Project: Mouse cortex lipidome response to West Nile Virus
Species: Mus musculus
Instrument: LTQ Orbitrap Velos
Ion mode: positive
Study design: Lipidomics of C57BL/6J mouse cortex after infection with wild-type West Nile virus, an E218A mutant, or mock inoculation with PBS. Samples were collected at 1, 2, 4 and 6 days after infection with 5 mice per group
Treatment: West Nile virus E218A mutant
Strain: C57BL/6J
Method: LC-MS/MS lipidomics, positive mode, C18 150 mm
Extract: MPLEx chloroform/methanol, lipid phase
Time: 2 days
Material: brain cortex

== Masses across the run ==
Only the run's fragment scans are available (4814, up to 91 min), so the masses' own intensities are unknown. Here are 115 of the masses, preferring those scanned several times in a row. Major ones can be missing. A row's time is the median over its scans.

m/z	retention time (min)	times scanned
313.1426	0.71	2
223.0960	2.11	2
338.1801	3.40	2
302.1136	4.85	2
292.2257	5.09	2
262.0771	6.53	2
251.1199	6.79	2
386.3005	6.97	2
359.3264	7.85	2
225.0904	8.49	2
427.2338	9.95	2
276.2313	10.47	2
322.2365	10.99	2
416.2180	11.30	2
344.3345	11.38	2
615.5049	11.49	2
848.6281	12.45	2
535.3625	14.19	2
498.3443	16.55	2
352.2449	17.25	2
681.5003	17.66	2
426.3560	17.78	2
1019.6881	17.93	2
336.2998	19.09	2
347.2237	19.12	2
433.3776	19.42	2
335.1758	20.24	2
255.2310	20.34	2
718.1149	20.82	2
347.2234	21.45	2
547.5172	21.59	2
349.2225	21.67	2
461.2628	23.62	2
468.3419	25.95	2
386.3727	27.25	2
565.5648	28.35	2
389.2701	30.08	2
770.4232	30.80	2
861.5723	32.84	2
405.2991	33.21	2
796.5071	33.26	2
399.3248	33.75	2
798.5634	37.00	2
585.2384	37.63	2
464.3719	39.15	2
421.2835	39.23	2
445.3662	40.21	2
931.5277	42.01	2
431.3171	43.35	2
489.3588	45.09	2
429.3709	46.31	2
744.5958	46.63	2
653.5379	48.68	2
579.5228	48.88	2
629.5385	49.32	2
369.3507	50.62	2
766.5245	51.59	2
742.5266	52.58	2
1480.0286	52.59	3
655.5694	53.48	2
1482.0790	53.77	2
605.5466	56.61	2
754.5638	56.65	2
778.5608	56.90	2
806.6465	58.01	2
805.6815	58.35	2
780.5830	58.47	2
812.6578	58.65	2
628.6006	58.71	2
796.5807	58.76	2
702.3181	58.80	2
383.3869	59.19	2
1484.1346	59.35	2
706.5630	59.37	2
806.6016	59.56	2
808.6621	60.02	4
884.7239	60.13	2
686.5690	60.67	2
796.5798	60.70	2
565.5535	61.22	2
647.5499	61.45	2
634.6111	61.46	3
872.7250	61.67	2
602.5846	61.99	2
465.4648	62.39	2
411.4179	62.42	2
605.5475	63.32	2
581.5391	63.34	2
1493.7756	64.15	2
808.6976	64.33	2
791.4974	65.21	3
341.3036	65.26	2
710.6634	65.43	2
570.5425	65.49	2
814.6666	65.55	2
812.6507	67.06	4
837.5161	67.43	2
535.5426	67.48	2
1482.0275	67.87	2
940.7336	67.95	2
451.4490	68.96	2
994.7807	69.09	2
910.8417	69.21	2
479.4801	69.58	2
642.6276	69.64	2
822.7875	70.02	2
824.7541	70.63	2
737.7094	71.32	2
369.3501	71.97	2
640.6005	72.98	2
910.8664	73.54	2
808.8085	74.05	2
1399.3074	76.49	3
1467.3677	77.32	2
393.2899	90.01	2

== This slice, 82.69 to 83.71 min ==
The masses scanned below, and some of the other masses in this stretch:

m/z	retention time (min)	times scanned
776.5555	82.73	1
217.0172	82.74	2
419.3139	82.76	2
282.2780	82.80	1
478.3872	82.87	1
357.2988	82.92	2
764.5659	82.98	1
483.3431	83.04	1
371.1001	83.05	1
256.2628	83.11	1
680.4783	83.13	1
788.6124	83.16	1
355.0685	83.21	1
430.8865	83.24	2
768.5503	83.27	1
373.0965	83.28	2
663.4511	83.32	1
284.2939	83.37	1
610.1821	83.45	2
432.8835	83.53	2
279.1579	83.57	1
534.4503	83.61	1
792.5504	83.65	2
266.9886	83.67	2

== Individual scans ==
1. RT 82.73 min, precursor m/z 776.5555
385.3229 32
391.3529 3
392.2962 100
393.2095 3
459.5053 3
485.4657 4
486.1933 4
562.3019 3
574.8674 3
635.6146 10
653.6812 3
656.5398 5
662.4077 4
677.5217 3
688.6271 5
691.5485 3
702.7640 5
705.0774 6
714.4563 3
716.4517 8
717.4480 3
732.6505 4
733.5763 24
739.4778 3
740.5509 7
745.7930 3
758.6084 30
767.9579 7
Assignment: Ion formula probably C45H79NO7P+.
Peak assignments: 656.5398 C38H75NO5P+; 392.2962 C27H38NO+

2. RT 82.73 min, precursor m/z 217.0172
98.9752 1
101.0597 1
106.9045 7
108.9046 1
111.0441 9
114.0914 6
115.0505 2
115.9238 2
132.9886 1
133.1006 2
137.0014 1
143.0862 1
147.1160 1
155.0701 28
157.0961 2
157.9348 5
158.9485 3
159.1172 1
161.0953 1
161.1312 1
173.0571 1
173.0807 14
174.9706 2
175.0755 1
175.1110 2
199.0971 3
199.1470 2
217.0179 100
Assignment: Fragments with one fitting formula: 111.0441 C6H7O2+.

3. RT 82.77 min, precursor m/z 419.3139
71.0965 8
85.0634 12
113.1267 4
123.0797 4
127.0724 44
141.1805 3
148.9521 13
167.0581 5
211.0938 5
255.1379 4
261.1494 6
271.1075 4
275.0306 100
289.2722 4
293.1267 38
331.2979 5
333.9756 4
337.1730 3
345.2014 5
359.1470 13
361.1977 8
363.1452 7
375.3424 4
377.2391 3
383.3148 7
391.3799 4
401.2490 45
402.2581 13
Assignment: Ion formula probably C26H43O4+. This scan alone may not settle the call. Some main peaks are unassigned, so the spectrum may be mixed.

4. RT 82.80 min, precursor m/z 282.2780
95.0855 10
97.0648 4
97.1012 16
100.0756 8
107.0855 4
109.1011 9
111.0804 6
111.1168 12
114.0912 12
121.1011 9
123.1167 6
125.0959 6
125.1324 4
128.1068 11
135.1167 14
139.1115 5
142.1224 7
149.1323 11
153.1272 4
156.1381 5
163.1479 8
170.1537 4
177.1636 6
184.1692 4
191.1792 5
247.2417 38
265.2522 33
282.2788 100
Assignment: Tentatively the lipid FA 18:1 amide (C18H35NO, [M+H]+).
Peak assignments: 282.2788 C18H36NO+ precursor; 265.2522 C18H33O+; 247.2417 C18H31+; 184.1692 C11H22NO+; 170.1537 C10H20NO+; 156.1381 C9H18NO+; 153.1272 C10H17O+; 149.1323 C11H17+; 142.1224 C8H16NO+; 139.1115 C9H15O+; 135.1167 C10H15+; 128.1068 C7H14NO+; 125.1324 C9H17+; 125.0959 C8H13O+; 123.1167 C9H15+; 121.1011 C9H13+; 114.0912 C6H12NO+; 111.1168 C8H15+; 111.0804 C7H11O+; 109.1011 C8H13+; 107.0855 C8H11+; 100.0756 C5H10NO+; 97.1012 C7H13+; 97.0648 C6H9O+; 95.0855 C7H11+

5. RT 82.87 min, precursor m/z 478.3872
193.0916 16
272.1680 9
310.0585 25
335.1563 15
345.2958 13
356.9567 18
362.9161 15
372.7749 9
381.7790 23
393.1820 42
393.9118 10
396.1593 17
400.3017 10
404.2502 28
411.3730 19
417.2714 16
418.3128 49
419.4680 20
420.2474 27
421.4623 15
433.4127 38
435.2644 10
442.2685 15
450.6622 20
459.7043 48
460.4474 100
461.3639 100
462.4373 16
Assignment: Ion formula probably C29H52NO4+.

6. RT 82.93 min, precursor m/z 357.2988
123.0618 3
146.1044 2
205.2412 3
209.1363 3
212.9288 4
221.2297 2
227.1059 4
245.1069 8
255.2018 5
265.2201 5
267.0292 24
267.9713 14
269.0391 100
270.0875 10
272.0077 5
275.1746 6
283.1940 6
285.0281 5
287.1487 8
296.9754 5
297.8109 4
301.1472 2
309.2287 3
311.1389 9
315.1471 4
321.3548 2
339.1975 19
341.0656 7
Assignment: Ion formula probably C21H41O4+. This scan alone may not settle the call. Some main peaks are unassigned, so the spectrum may be mixed.

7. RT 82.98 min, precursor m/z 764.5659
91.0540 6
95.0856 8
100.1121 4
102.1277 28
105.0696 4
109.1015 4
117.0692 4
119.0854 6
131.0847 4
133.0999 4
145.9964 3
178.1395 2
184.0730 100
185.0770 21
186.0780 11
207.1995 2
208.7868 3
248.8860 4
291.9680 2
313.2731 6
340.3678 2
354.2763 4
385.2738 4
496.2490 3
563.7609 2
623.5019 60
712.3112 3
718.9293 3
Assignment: Fragments with one fitting formula: 119.0854 C9H11+, 102.1277 C6H16N+, 95.0856 C7H11+, 91.0540 C7H7+.

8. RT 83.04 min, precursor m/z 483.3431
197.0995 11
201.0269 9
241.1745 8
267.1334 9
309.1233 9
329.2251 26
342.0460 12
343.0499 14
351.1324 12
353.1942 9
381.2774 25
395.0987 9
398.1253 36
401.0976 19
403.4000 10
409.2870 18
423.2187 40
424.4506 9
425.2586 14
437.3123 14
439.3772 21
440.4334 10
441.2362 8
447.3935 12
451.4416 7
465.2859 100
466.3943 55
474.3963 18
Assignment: Ion formula probably C29H48NaO4+. Another ion of the same compound would help confirm this.

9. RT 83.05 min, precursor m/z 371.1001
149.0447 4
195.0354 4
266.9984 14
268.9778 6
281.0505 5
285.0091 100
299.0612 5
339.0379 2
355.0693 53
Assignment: Likely siloxane background ion. This scan alone may not settle the call.

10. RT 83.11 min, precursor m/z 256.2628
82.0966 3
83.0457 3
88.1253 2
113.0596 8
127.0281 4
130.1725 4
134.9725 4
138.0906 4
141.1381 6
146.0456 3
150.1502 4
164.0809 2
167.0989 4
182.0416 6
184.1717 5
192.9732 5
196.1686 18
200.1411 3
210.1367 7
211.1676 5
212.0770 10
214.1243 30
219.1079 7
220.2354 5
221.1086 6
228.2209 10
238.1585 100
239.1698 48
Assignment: Ion formula probably C16H34NO+. Some main peaks are unassigned, so the spectrum may be mixed.

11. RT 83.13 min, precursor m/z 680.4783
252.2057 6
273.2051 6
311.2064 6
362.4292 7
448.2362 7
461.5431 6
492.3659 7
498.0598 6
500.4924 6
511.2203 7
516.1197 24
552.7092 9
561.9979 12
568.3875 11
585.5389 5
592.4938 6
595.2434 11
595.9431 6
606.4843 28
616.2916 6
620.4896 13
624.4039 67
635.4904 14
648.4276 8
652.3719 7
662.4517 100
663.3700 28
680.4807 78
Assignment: Ion formula probably C42H67NO4P+. Another ion of the same compound would help confirm this.

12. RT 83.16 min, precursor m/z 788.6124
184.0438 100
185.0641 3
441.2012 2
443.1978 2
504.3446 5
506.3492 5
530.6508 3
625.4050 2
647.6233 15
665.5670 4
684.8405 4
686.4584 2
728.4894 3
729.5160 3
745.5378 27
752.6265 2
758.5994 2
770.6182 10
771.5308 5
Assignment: Ion formula probably C44H87NO8P+. Likely class: Glycerophospholipids.
Peak assignments: 504.3446 C26H51NO6P+

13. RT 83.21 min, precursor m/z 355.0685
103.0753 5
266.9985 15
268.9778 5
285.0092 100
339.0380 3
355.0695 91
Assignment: Likely siloxane background ion.

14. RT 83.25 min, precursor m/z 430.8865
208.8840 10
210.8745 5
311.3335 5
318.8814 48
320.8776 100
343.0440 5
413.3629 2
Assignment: Likely inorganic or metal-containing ion. This scan alone may not settle the call.

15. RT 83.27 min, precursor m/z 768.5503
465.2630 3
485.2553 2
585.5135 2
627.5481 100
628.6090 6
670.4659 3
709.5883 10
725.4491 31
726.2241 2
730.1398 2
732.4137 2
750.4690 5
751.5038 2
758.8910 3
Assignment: Tentatively the lipid PA 40:5 (C43H75O8P, [M+NH4]+).
Peak assignments: 627.5481 C38H76O4P+

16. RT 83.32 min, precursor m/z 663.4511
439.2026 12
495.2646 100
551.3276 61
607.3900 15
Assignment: [M+H]+ of C42H63O4P, probably Tris(2,4-di-tert-butylphenyl)phosphate, CC(C)(C)c1ccc(OP(=O)(Oc2ccc(C(C)(C)C)cc2C(C)(C)C)Oc2ccc(C(C)(C)C)cc2C(C)(C)C)c(C(C)(C)C)c1. Likely class: Organic phosphoric acids and derivatives.
Candidates for C42H63O4P [M+H]+, with the chance of each: Tris(2,4-di-tert-butylphenyl)phosphate, CC(C)(C)c1ccc(OP(=O)(Oc2ccc(C(C)(C)C)cc2C(C)(C)C)Oc2ccc(C(C)(C)C)cc2C(C)(C)C)c(C(C)(C)C)c1, p=80%; tris(3,5-ditert-butylphenyl) phosphate, CC(C)(C)c1cc(OP(=O)(Oc2cc(C(C)(C)C)cc(C(C)(C)C)c2)Oc2cc(C(C)(C)C)cc(C(C)(C)C)c2)cc(C(C)(C)C)c1, p=4%; none of these, p=16%
Peak assignments: 607.3900 C38H56O4P+; 551.3276 C34H48O4P+; 495.2646 C30H40O4P+; 439.2026 C26H32O4P+

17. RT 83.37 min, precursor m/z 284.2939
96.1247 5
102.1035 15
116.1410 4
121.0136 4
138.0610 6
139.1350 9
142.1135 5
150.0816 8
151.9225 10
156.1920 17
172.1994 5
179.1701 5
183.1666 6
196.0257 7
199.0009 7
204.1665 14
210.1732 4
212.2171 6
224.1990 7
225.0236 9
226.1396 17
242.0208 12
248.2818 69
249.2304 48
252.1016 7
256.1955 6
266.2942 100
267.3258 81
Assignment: Ion formula probably C18H38NO+. Some main peaks are unassigned, so the spectrum may be mixed.

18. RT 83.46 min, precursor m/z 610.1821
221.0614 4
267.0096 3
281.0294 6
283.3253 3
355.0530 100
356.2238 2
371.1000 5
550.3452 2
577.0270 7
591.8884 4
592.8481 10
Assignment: Likely siloxane background ion. This scan alone may not settle the call.

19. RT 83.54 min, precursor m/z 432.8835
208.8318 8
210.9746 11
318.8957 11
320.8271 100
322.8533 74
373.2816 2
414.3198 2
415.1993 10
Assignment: Likely inorganic or metal-containing ion.

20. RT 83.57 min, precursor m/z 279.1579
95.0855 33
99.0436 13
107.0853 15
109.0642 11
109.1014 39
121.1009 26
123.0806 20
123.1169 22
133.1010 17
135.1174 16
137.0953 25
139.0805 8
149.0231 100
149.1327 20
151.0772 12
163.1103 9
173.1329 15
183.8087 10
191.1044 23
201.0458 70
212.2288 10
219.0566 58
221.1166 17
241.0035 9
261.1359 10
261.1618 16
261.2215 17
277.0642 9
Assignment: Ion C16H23O4+, likely [M+H]+ of C16H22O4; structure open. Likely class: Benzene and substituted derivatives.
Peak assignments: 221.1166 C13H17O3+; 173.1329 C13H17+; 149.1327 C11H17+; 149.0231 C8H5O3+; 137.0953 C9H13O+; 135.1174 C10H15+; 133.1010 C10H13+; 123.1169 C9H15+; 123.0806 C8H11O+; 121.1009 C9H13+; 109.1014 C8H13+; 109.0642 C7H9O+; 107.0853 C8H11+; 99.0436 C5H7O2+; 95.0855 C7H11+

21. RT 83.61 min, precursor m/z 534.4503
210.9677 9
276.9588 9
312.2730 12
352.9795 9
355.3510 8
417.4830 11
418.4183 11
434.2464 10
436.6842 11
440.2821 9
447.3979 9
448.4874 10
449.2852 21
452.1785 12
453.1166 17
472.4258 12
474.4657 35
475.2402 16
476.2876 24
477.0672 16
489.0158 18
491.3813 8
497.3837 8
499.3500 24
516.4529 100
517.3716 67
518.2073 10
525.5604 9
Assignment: Ion formula probably C33H60NO4+. This scan alone may not settle the call. Some main peaks are unassigned, so the spectrum may be mixed.

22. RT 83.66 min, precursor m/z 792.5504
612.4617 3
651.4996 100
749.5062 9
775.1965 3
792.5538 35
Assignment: Ion formula C45H79NO8P+; adduct and structure open. Likely class: Glycerophospholipids. This scan alone may not settle the call.
Peak assignments: 792.5538 C45H79NO8P+ precursor; 651.4996 C42H67O5+

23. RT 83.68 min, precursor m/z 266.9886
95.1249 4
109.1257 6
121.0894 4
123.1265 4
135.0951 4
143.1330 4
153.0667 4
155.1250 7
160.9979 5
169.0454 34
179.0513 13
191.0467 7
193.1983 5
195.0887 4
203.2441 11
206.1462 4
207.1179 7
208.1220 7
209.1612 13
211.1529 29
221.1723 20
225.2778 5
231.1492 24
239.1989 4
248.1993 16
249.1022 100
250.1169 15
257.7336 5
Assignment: Likely inorganic or metal-containing ion. This scan alone may not settle the call.

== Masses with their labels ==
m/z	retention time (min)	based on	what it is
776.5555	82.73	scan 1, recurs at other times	tentatively C45H79NO7P+ (perhaps background, or a peak's tail)
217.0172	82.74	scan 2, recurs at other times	unlabelled (perhaps background, or a peak's tail)
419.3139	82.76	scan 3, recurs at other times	tentatively C26H43O4+ (the spectrum may be mixed) (perhaps background, or a peak's tail)
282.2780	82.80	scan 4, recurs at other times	tentatively FA 18:1 amide, C18H35NO [M+H]+, usually a lab contaminant (perhaps background, or a peak's tail)
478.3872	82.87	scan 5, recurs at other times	tentatively C29H52NO4+ (perhaps background, or a peak's tail)
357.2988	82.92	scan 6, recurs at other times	tentatively C21H41O4+ (the spectrum may be mixed) (perhaps background, or a peak's tail)
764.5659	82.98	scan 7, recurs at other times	unlabelled (perhaps background, or a peak's tail)
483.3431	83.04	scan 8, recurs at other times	tentatively C29H48NaO4+ (perhaps background, or a peak's tail)
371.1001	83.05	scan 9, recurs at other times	probably a siloxane background ion (perhaps background, or a peak's tail)
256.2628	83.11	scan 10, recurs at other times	tentatively C16H34NO+ (the spectrum may be mixed) (perhaps background, or a peak's tail)
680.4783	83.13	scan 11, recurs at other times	tentatively C42H67NO4P+ (perhaps background, or a peak's tail)
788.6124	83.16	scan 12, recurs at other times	tentatively C44H87NO8P+ (perhaps background, or a peak's tail)
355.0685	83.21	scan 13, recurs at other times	probably a siloxane background ion (perhaps background, or a peak's tail)
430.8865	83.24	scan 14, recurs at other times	probably an inorganic or metal-containing ion (perhaps background, or a peak's tail)
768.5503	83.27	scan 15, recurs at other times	tentatively PA 40:5, C43H75O8P [M+NH4]+ (perhaps background, or a peak's tail)
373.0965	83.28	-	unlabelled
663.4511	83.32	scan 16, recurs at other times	likely Tris(2,4-di-tert-butylphenyl)phosphate, C42H63O4P [M+H]+, usually a lab contaminant (perhaps background, or a peak's tail)
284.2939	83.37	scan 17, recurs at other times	tentatively C18H38NO+ (the spectrum may be mixed) (perhaps background, or a peak's tail)
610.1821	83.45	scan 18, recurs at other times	probably a siloxane background ion (perhaps background, or a peak's tail)
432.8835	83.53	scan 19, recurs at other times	probably an inorganic or metal-containing ion (perhaps background, or a peak's tail)
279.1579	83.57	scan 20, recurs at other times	probably C16H22O4 [M+H]+ (perhaps background, or a peak's tail)
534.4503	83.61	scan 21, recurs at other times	tentatively C33H60NO4+ (the spectrum may be mixed) (perhaps background, or a peak's tail)
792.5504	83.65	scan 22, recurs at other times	probably C45H79NO8P+ (perhaps background, or a peak's tail)
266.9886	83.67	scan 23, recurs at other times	probably an inorganic or metal-containing ion (perhaps background, or a peak's tail)